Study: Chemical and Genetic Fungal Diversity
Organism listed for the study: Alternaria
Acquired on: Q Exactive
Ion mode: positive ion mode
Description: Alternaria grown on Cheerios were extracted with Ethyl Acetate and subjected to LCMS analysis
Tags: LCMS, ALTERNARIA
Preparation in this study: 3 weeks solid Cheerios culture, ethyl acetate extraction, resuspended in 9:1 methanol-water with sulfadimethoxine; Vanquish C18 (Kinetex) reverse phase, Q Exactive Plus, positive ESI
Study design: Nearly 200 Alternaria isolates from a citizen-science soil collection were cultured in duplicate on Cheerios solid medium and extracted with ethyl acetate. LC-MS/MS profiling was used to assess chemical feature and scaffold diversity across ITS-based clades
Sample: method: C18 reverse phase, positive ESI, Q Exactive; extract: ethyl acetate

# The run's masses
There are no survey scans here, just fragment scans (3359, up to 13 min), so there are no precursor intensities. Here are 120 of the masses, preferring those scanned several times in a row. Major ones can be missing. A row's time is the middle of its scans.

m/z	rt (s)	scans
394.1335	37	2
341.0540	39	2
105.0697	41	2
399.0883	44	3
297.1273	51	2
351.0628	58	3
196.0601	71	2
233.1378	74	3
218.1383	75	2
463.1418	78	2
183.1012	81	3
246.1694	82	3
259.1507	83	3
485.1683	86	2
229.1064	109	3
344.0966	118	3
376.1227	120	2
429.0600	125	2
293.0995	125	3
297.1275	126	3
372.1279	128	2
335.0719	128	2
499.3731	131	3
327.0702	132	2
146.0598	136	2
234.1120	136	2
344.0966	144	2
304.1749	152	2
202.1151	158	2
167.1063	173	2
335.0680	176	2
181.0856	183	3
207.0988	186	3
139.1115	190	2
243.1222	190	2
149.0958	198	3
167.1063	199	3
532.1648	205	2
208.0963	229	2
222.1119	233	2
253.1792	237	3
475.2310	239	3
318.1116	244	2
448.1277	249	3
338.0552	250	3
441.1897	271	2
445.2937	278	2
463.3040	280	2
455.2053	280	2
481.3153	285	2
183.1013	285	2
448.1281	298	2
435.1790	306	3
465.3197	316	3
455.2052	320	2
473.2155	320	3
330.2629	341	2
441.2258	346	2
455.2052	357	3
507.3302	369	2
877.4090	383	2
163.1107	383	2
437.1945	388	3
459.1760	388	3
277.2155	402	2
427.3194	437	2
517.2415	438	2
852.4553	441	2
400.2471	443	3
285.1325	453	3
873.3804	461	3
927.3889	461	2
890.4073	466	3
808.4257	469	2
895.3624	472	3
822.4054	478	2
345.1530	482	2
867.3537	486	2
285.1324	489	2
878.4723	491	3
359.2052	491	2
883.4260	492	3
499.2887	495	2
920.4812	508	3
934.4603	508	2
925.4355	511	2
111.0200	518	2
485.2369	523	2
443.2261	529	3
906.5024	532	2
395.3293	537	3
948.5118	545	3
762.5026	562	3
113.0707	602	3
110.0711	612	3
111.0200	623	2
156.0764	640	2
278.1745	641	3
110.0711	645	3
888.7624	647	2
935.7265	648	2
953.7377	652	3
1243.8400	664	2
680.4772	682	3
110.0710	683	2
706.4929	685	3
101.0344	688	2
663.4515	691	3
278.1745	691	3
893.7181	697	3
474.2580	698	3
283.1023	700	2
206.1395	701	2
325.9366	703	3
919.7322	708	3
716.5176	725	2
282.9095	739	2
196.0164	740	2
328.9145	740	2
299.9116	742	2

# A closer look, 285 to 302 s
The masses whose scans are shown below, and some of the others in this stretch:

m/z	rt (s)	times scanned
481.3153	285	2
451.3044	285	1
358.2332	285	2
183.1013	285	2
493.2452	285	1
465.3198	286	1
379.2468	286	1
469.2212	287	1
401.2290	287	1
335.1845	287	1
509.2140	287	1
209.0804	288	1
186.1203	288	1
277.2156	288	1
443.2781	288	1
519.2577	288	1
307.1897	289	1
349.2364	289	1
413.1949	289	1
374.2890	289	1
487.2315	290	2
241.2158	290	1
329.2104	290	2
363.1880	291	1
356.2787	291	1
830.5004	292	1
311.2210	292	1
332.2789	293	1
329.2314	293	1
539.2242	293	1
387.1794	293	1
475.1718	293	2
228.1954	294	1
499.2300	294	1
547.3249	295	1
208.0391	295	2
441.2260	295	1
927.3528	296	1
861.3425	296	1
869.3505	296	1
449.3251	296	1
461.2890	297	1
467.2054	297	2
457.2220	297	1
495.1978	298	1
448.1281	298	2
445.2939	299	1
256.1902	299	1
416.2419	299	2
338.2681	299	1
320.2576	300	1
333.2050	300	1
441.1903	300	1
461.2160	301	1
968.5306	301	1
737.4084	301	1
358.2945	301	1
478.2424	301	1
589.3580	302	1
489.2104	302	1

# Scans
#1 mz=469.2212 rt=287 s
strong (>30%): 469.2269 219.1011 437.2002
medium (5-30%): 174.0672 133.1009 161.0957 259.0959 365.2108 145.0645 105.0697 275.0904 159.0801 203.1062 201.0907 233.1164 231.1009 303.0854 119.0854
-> Low-mass fragments fit 133.1009 C10H13+, 119.0854 C9H11+, 105.0697 C8H9+.

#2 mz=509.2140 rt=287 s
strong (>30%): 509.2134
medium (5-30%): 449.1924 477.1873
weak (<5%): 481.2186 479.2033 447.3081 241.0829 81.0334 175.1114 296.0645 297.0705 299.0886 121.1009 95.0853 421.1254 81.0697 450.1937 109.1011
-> Tentative composition C27H34NaO8+. This ion alone may not settle the call. (p = 0.89).
Peaks: 509.2134 C27H34NaO8+ (precursor); 481.2186 C26H34NaO7+; 479.2033 C26H32NaO7+; 477.1873 C26H30NaO7+; 449.1924 C25H30NaO6+; 421.1254 C22H22NaO7+; 299.0886 C15H16NaO5+; 296.0645 C15H13NaO5+•; 241.0829 C13H14NaO3+; 175.1114 C12H15O+; 121.1009 C9H13+; 109.1011 C8H13+; 95.0853 C7H11+; 81.0697 C6H9+; 81.0334 C5H5O+

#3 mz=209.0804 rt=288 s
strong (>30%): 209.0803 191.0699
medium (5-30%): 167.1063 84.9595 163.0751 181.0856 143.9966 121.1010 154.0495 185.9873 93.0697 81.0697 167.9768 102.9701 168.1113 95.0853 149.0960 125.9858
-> Likely formula C11H12O4 ([M+H]+, ion C11H13O4+). (p = 0.82).
Chance of each structure for C11H12O4 [M+H]+: 6-Methoxymellein, COc1cc(O)c2c(c1)CC(C)OC2=O: 0.06; Monaschromone, Cc1c(O)cc2c(c1O)C(=O)OC(C)C2: 0.04; 2,4-dihydroxy-3-methyl-6-(2-oxopropyl)benzaldehyde, CC(=O)Cc1cc(O)c(C)c(O)c1C=O: 0.03; something else: 0.87
Peaks: 209.0803 C11H13O4+ (precursor); 191.0699 C11H11O3+; 181.0856 C10H13O3+; 163.0751 C10H11O2+; 121.1010 C9H13+; 95.0853 C7H11+; 93.0697 C7H9+; 81.0697 C6H9+

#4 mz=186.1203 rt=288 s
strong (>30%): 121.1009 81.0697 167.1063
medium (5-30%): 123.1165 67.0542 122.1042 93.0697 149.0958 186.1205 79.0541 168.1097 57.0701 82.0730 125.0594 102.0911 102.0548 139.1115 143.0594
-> Likely formula C10H16O3 ([M+H]+, ion C10H17O3+). What was isolated is the M+1 isotope of that ion. (p = 0.88)

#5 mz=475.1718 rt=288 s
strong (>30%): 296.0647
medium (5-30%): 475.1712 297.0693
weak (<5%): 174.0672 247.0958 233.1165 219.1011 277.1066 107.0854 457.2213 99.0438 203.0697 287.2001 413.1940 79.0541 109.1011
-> Tentative composition C26H28NaO7+. (p = 0.57).
Peaks: 475.1712 C26H28NaO7+ (precursor); 296.0647 C15H13NaO5+•

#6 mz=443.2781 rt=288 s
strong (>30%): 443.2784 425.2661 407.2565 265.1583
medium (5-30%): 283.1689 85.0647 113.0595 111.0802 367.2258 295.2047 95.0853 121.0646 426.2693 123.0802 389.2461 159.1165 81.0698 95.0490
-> Composition C27H39O5+; not identified further. (p = 1.00).
Peaks: 443.2784 C27H39O5+ (precursor); 407.2565 C27H35O3+; 389.2461 C27H33O2+; 367.2258 C24H31O3+; 295.2047 C21H27O+; 283.1689 C19H23O2+; 265.1583 C19H21O+; 159.1165 C12H15+; 123.0802 C8H11O+; 121.0646 C8H9O+; 113.0595 C6H9O2+; 111.0802 C7H11O+; 95.0853 C7H11+; 95.0490 C6H7O+; 85.0647 C5H9O+; 81.0698 C6H9+

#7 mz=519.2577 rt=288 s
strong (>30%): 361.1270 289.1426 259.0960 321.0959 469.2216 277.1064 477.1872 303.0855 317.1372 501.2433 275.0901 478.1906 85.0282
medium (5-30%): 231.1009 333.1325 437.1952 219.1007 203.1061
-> Composition C28H39O9+; not identified further. (p = 0.91).
Peaks: 469.2216 C27H33O7+; 437.1952 C26H29O6+; 361.1270 C19H21O7+; 333.1325 C18H21O6+; 321.0959 C16H17O7+; 317.1372 C18H21O5+; 303.0855 C16H15O6+; 289.1426 C17H21O4+; 277.1064 C15H17O5+; 275.0901 C15H15O5+; 259.0960 C15H15O4+; 231.1009 C14H15O3+; 219.1007 C13H15O3+; 203.1061 C13H15O2+; 85.0282 C4H5O2+

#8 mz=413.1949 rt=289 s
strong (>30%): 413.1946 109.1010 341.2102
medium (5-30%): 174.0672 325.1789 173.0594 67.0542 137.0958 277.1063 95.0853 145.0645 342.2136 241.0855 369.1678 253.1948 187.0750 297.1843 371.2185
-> Composition C24H29O6+; not identified further. (p = 0.94).
Peaks: 413.1946 C24H29O6+ (precursor); 369.1678 C22H25O5+; 341.2102 C22H29O3+; 325.1789 C21H25O3+; 297.1843 C20H25O2+; 277.1063 C15H17O5+; 253.1948 C19H25+; 241.0855 C15H13O3+; 187.0750 C12H11O2+; 174.0672 C11H10O2+•; 173.0594 C11H9O2+; 145.0645 C10H9O+; 137.0958 C9H13O+; 109.1010 C8H13+; 95.0853 C7H11+; 67.0542 C5H7+

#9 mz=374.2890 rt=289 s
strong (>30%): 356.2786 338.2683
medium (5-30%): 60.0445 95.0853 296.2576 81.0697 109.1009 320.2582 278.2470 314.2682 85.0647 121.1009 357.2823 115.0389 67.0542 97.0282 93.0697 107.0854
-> Tentatively the lipid Cer 20:1;O4 (C20H39NO5, [M+H]+). (p = 0.73).
Peaks: 356.2786 C20H38NO4+; 338.2683 C20H36NO3+; 320.2582 C20H34NO2+; 314.2682 C18H36NO3+; 296.2576 C18H34NO2+; 278.2470 C18H32NO+; 121.1009 C9H13+; 115.0389 C5H7O3+; 109.1009 C8H13+; 107.0854 C8H11+; 97.0282 C5H5O2+; 95.0853 C7H11+; 93.0697 C7H9+; 85.0647 C5H9O+; 81.0697 C6H9+; 67.0542 C5H7+; 60.0445 C2H6NO+

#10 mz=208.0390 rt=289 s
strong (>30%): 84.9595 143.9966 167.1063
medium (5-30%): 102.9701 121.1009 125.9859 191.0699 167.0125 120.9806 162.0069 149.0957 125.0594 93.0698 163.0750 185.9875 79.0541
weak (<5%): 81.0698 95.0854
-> Unassigned.

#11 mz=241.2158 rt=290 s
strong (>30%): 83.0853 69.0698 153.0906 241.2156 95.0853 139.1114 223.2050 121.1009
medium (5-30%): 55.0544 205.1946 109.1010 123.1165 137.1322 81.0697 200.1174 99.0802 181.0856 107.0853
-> Likely formula C15H28O2 ([M+H]+, ion C15H29O2+). (p = 0.85).
Peaks: 241.2156 C15H29O2+ (precursor); 223.2050 C15H27O+; 205.1946 C15H25+; 139.1114 C9H15O+; 137.1322 C10H17+; 123.1165 C9H15+; 121.1009 C9H13+; 109.1010 C8H13+; 107.0853 C8H11+; 99.0802 C6H11O+; 95.0853 C7H11+; 83.0853 C6H11+; 81.0697 C6H9+; 69.0698 C5H9+; 55.0544 C4H7+

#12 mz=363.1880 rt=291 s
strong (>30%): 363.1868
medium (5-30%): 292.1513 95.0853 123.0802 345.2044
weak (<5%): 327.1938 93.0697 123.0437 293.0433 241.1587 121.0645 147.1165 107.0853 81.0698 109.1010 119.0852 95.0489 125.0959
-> Likely formula C17H28N2O5 ([M+Na]+, ion C17H28N2NaO5+). (p = 0.86). Likely class: Carboxylic acids and derivatives. A better scan would help confirm this.
Chance of each structure for C17H28N2O5 [M+Na]+: CCCCCCC=CC=C(CCCC(=O)NC(C)C(=O)O)[N+](=O)[O-] (in silico): 0.11; CC(NC(=O)C(N)CC(=O)OC1C2(C)CCC(C2)C1(C)C)C(=O)O: 0.03; something else: 0.86
Peaks: 363.1868 C17H28N2NaO5+ (precursor); 292.1513 C14H23NNaO4+; 147.1165 C11H15+; 125.0959 C8H13O+; 123.0802 C8H11O+; 123.0437 C7H7O2+; 121.0645 C8H9O+; 119.0852 C9H11+; 109.1010 C8H13+; 107.0853 C8H11+; 95.0853 C7H11+; 95.0489 C6H7O+; 93.0697 C7H9+; 81.0698 C6H9+

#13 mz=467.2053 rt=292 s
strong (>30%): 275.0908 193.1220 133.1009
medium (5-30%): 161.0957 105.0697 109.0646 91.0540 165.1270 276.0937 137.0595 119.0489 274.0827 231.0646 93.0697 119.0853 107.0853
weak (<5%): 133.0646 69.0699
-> Tentative composition C27H31O7+. (p = 0.77).
Peaks: 275.0908 C15H15O5+; 231.0646 C13H11O4+; 193.1220 C12H17O2+; 165.1270 C11H17O+; 161.0957 C11H13O+; 137.0595 C8H9O2+; 133.1009 C10H13+; 133.0646 C9H9O+; 119.0853 C9H11+; 119.0489 C8H7O+; 109.0646 C7H9O+; 107.0853 C8H11+; 105.0697 C8H9+; 93.0697 C7H9+; 91.0540 C7H7+; 69.0699 C5H9+

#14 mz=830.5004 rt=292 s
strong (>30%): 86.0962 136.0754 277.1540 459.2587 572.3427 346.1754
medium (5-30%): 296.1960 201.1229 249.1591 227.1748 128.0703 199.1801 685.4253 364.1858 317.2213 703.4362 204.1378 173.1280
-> Likely formula C42H67N7O10 ([M+H]+, ion C42H68N7O10+). (p = 0.84).
Peaks: 703.4362 C36H59N6O8+; 685.4253 C36H57N6O7+; 364.1858 C18H26N3O5+; 346.1754 C18H24N3O4+; 317.2213 C19H29N2O2+; 296.1960 C15H26N3O3+; 277.1540 C15H21N2O3+; 249.1591 C14H21N2O2+; 227.1748 C12H23N2O2+; 204.1378 C13H18NO+; 201.1229 C9H17N2O3+; 199.1801 C11H23N2O+; 173.1280 C8H17N2O2+; 136.0754 C8H10NO+; 128.0703 C6H10NO2+; 86.0962 C5H12N+

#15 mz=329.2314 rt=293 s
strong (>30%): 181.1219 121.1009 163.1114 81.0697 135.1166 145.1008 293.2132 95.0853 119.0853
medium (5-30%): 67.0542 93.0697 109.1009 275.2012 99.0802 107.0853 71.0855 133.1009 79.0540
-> Likely formula C18H32O5 ([M+H]+, ion C18H33O5+). A better scan would help confirm this. (p = 0.78).
Peaks: 181.1219 C11H17O2+; 163.1114 C11H15O+; 145.1008 C11H13+; 135.1166 C10H15+; 133.1009 C10H13+; 121.1009 C9H13+; 119.0853 C9H11+; 109.1009 C8H13+; 107.0853 C8H11+; 99.0802 C6H11O+; 95.0853 C7H11+; 93.0697 C7H9+; 81.0697 C6H9+; 79.0540 C6H7+; 71.0855 C5H11+; 67.0542 C5H7+

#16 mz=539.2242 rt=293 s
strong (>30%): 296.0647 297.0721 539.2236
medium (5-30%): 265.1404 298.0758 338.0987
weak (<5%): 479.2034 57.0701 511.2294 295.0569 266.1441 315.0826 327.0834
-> Likely formula C28H36O9 ([M+Na]+, ion C28H36NaO9+). (p = 0.97).
Peaks: 539.2236 C28H36NaO9+ (precursor); 297.0721 C15H14NaO5+; 296.0647 C15H13NaO5+•; 265.1404 C13H22NaO4+

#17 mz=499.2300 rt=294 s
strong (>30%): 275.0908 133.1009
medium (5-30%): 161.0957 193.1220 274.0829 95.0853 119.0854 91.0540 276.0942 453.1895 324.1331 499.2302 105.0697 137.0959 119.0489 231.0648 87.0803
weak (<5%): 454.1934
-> Likely formula C28H34O8 ([M+H]+, ion C28H35O8+). (p = 0.85).
Peaks: 499.2302 C28H35O8+ (precursor); 453.1895 C26H29O7+; 275.0908 C15H15O5+; 274.0829 C15H14O5+•; 231.0648 C13H11O4+; 193.1220 C12H17O2+; 161.0957 C11H13O+; 137.0959 C9H13O+; 133.1009 C10H13+; 119.0854 C9H11+; 119.0489 C8H7O+; 105.0697 C8H9+; 95.0853 C7H11+; 91.0540 C7H7+; 87.0803 C5H11O+

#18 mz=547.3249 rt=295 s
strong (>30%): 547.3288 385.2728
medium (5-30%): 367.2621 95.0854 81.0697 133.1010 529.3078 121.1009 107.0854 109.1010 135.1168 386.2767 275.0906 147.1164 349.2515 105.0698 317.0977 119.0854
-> Tentative formulas, best first: C31H47O8+ 0.75. Under C31H47O8+: fragment formulas: 385.2728 C25H37O3+, 367.2621 C25H35O2+, 349.2515 C25H33O+, 275.0906 C15H15O5+, 147.1164 C11H15+, 135.1168 C10H15+, 133.1010 C10H13+, 121.1009 C9H13+, 119.0854 C9H11+, 109.1010 C8H13+, 107.0854 C8H11+, 105.0698 C8H9+, 95.0854 C7H11+, 81.0697 C6H9+. Neutral losses: C6H10O5 to 385.2728, C6H12O6 to 367.2621.

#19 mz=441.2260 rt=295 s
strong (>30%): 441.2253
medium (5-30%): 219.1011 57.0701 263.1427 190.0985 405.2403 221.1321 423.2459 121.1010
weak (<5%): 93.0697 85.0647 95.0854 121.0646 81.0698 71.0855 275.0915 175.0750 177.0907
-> Tentative composition C26H33O6+. (p = 0.79).
Peaks: 441.2253 C26H33O6+ (precursor); 275.0915 C15H15O5+; 263.1427 C19H19O+; 221.1321 C17H17+; 219.1011 C13H15O3+; 190.0985 C12H14O2+•; 177.0907 C11H13O2+; 175.0750 C11H11O2+; 121.1010 C9H13+; 121.0646 C8H9O+; 95.0854 C7H11+; 93.0697 C7H9+; 85.0647 C5H9O+; 81.0698 C6H9+; 71.0855 C5H11+; 57.0701 C4H9+

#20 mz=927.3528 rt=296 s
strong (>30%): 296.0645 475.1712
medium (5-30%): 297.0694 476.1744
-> Tentative composition C52H56NaO14+. (p = 0.79).
Peaks: 475.1712 C26H28NaO7+; 296.0645 C15H13NaO5+•

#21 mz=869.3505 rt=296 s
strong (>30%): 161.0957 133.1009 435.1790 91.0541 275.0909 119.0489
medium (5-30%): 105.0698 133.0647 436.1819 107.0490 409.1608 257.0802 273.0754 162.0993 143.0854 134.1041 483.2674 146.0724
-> Tentative composition C52H53O12+. (p = 0.61).
Peaks: 483.2674 C36H35O+; 435.1790 C26H27O6+; 275.0909 C15H15O5+; 273.0754 C15H13O5+; 257.0802 C15H13O4+; 161.0957 C11H13O+; 143.0854 C11H11+; 133.1009 C10H13+; 133.0647 C9H9O+; 119.0489 C8H7O+; 107.0490 C7H7O+; 105.0698 C8H9+; 91.0541 C7H7+

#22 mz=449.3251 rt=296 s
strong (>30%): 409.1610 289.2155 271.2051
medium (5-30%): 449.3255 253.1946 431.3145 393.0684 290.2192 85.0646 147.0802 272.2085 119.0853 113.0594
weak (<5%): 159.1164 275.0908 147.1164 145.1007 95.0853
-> Likely formula C27H44O5 ([M+H]+, ion C27H45O5+). (p = 0.70).
Chance of each structure for C27H44O5 [M+H]+: CC1C2C(CC3C4CCC5CC(O)CC(O)C5(C)C4CCC32C)OC12CCC(C)(O)CO2: 0.09; Paniculogenin, CC1COC2(OC3CC4C5CC(O)C6CC(O)CCC6(C)C5CCC4(C)C3C2C)C(O)C1: 0.08; Asperagenin, CC1C2C(CC3C4CC(O)C5CC(O)CCC5(C)C4CCC32C)OC12CCC(C)(O)CO2: 0.06; something else: 0.77
Peaks: 449.3255 C27H45O5+ (precursor); 431.3145 C27H43O4+; 289.2155 C19H29O2+; 271.2051 C19H27O+; 159.1164 C12H15+; 147.1164 C11H15+; 147.0802 C10H11O+; 145.1007 C11H13+; 119.0853 C9H11+; 113.0594 C6H9O2+; 85.0646 C5H9O+

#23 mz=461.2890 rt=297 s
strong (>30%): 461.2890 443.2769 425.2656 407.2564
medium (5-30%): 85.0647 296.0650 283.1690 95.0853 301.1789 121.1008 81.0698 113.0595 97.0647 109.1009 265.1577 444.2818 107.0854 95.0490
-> Likely formula C27H40O6 ([M+H]+, ion C27H41O6+). (p = 0.73).
Peaks: 461.2890 C27H41O6+ (precursor); 443.2769 C27H39O5+; 407.2564 C27H35O3+; 301.1789 C19H25O3+; 283.1690 C19H23O2+; 121.1008 C9H13+; 113.0595 C6H9O2+; 109.1009 C8H13+; 107.0854 C8H11+; 97.0647 C6H9O+; 95.0853 C7H11+; 95.0490 C6H7O+; 85.0647 C5H9O+; 81.0698 C6H9+

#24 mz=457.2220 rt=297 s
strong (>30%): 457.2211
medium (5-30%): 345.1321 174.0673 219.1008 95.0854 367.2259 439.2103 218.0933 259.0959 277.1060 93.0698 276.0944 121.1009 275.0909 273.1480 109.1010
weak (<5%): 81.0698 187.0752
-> Composition C26H33O7+; not identified further. A better scan would help confirm this. (p = 0.92).
Peaks: 457.2211 C26H33O7+ (precursor); 439.2103 C26H31O6+; 367.2259 C24H31O3+; 345.1321 C19H21O6+; 277.1060 C15H17O5+; 275.0909 C15H15O5+; 273.1480 C17H21O3+; 259.0959 C15H15O4+; 219.1008 C13H15O3+; 218.0933 C13H14O3+•; 187.0752 C12H11O2+; 174.0673 C11H10O2+•; 121.1009 C9H13+; 109.1010 C8H13+; 95.0854 C7H11+; 93.0698 C7H9+; 81.0698 C6H9+

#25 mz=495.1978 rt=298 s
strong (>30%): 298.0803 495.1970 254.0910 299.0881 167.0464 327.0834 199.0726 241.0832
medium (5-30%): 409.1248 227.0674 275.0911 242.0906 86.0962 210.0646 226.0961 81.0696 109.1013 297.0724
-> Tentative composition C26H32NaO8+. This ion alone may not settle the call. (p = 0.81).
Peaks: 495.1970 C26H32NaO8+ (precursor); 409.1248 C21H22NaO7+; 327.0834 C16H16NaO6+; 299.0881 C15H16NaO5+; 298.0803 C15H15NaO5+•; 297.0724 C15H14NaO5+; 275.0911 C15H15O5+; 254.0910 C14H15NaO3+•; 241.0832 C13H14NaO3+; 227.0674 C12H12NaO3+; 199.0726 C11H12NaO2+; 167.0464 C10H8NaO+; 109.1013 C8H13+; 81.0696 C6H9+

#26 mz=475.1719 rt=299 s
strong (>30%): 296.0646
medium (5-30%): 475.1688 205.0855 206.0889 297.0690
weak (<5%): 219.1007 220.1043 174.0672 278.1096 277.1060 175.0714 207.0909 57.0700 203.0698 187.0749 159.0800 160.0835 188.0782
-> Tentative composition C26H28NaO7+. (p = 0.57).
Peaks: 475.1688 C26H28NaO7+ (precursor); 296.0646 C15H13NaO5+•; 219.1007 C13H15O3+; 205.0855 C12H13O3+

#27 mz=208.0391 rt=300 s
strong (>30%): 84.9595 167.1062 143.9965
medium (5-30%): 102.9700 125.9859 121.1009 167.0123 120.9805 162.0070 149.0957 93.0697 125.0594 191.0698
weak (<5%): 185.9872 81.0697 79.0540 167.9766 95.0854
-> No confident match or formula.

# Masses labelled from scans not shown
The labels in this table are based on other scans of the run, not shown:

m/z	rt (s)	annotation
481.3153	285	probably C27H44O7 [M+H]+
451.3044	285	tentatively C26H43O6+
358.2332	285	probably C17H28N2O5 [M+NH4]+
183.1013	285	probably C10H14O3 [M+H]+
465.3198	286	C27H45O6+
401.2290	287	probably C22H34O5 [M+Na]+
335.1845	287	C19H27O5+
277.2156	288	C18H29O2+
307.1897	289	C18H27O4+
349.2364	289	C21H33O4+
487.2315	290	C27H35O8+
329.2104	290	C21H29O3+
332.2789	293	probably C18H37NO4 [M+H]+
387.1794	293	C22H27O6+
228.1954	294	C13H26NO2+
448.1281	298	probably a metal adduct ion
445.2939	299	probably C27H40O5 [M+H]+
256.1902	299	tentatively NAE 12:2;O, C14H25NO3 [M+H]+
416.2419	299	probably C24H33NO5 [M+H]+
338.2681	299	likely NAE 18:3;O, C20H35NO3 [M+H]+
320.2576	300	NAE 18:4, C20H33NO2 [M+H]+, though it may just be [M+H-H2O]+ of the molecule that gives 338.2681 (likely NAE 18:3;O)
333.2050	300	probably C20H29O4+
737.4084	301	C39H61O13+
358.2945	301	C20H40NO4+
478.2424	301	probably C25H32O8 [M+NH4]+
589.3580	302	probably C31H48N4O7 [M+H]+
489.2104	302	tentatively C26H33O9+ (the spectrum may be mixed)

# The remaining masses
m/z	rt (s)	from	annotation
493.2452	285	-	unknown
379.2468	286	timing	probably [M+H]+ of the molecule that gives 401.2290 (C22H34O5)
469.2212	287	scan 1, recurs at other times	unknown (perhaps background, or a peak's tail)
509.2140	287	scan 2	tentatively C27H34NaO8+
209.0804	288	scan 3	probably C11H12O4 [M+H]+
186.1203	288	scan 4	perhaps an isotope peak of C10H17O3+
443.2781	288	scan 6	C27H39O5+
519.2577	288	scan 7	C28H39O9+
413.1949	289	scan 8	C24H29O6+
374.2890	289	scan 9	tentatively Cer 20:1;O4, C20H39NO5 [M+H]+
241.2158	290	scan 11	probably C15H28O2 [M+H]+
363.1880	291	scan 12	probably C17H28N2O5 [M+Na]+
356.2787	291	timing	probably [M+H-H2O]+ of the molecule that gives 374.2890 (tentatively Cer 20:1;O4)
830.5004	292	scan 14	probably C42H67N7O10 [M+H]+
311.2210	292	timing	probably [M+H-H2O]+ of the molecule that gives 329.2314 (C18H32O5)
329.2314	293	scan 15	probably C18H32O5 [M+H]+
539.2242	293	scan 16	probably C28H36O9 [M+Na]+
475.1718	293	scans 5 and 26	tentatively C26H28NaO7+
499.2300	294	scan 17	probably C28H34O8 [M+H]+
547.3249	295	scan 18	unknown
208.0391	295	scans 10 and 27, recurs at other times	unknown (perhaps background, or a peak's tail)
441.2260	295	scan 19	tentatively C26H33O6+
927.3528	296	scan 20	tentatively C52H56NaO14+
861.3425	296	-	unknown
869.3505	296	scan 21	tentatively C52H53O12+
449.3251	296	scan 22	probably C27H44O5 [M+H]+
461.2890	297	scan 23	probably C27H40O6 [M+H]+
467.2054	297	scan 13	tentatively C27H31O7+
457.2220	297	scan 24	probably C26H33O7+
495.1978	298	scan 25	tentatively C26H32NaO8+
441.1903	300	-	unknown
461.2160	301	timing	probably [M+H]+ of the molecule that gives 478.2424 (C25H32O8)
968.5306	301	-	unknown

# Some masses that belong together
- At 287 s, 2 masses probably come from one molecule, C22H34O5: 401.2290 [M+Na]+ and 379.2468 [M+H]+.
- At 289 s, 2 masses probably come from one molecule, tentatively Cer 20:1;O4 (C20H39NO5): 374.2890 [M+H]+ and 356.2787 [M+H-H2O]+.
- At 293 s, 2 masses probably come from one molecule, C18H32O5: 329.2314 [M+H]+ and 311.2210 [M+H-H2O]+.
- At 301 s, 2 masses probably come from one molecule, C25H32O8: 478.2424 [M+NH4]+ and 461.2160 [M+H]+.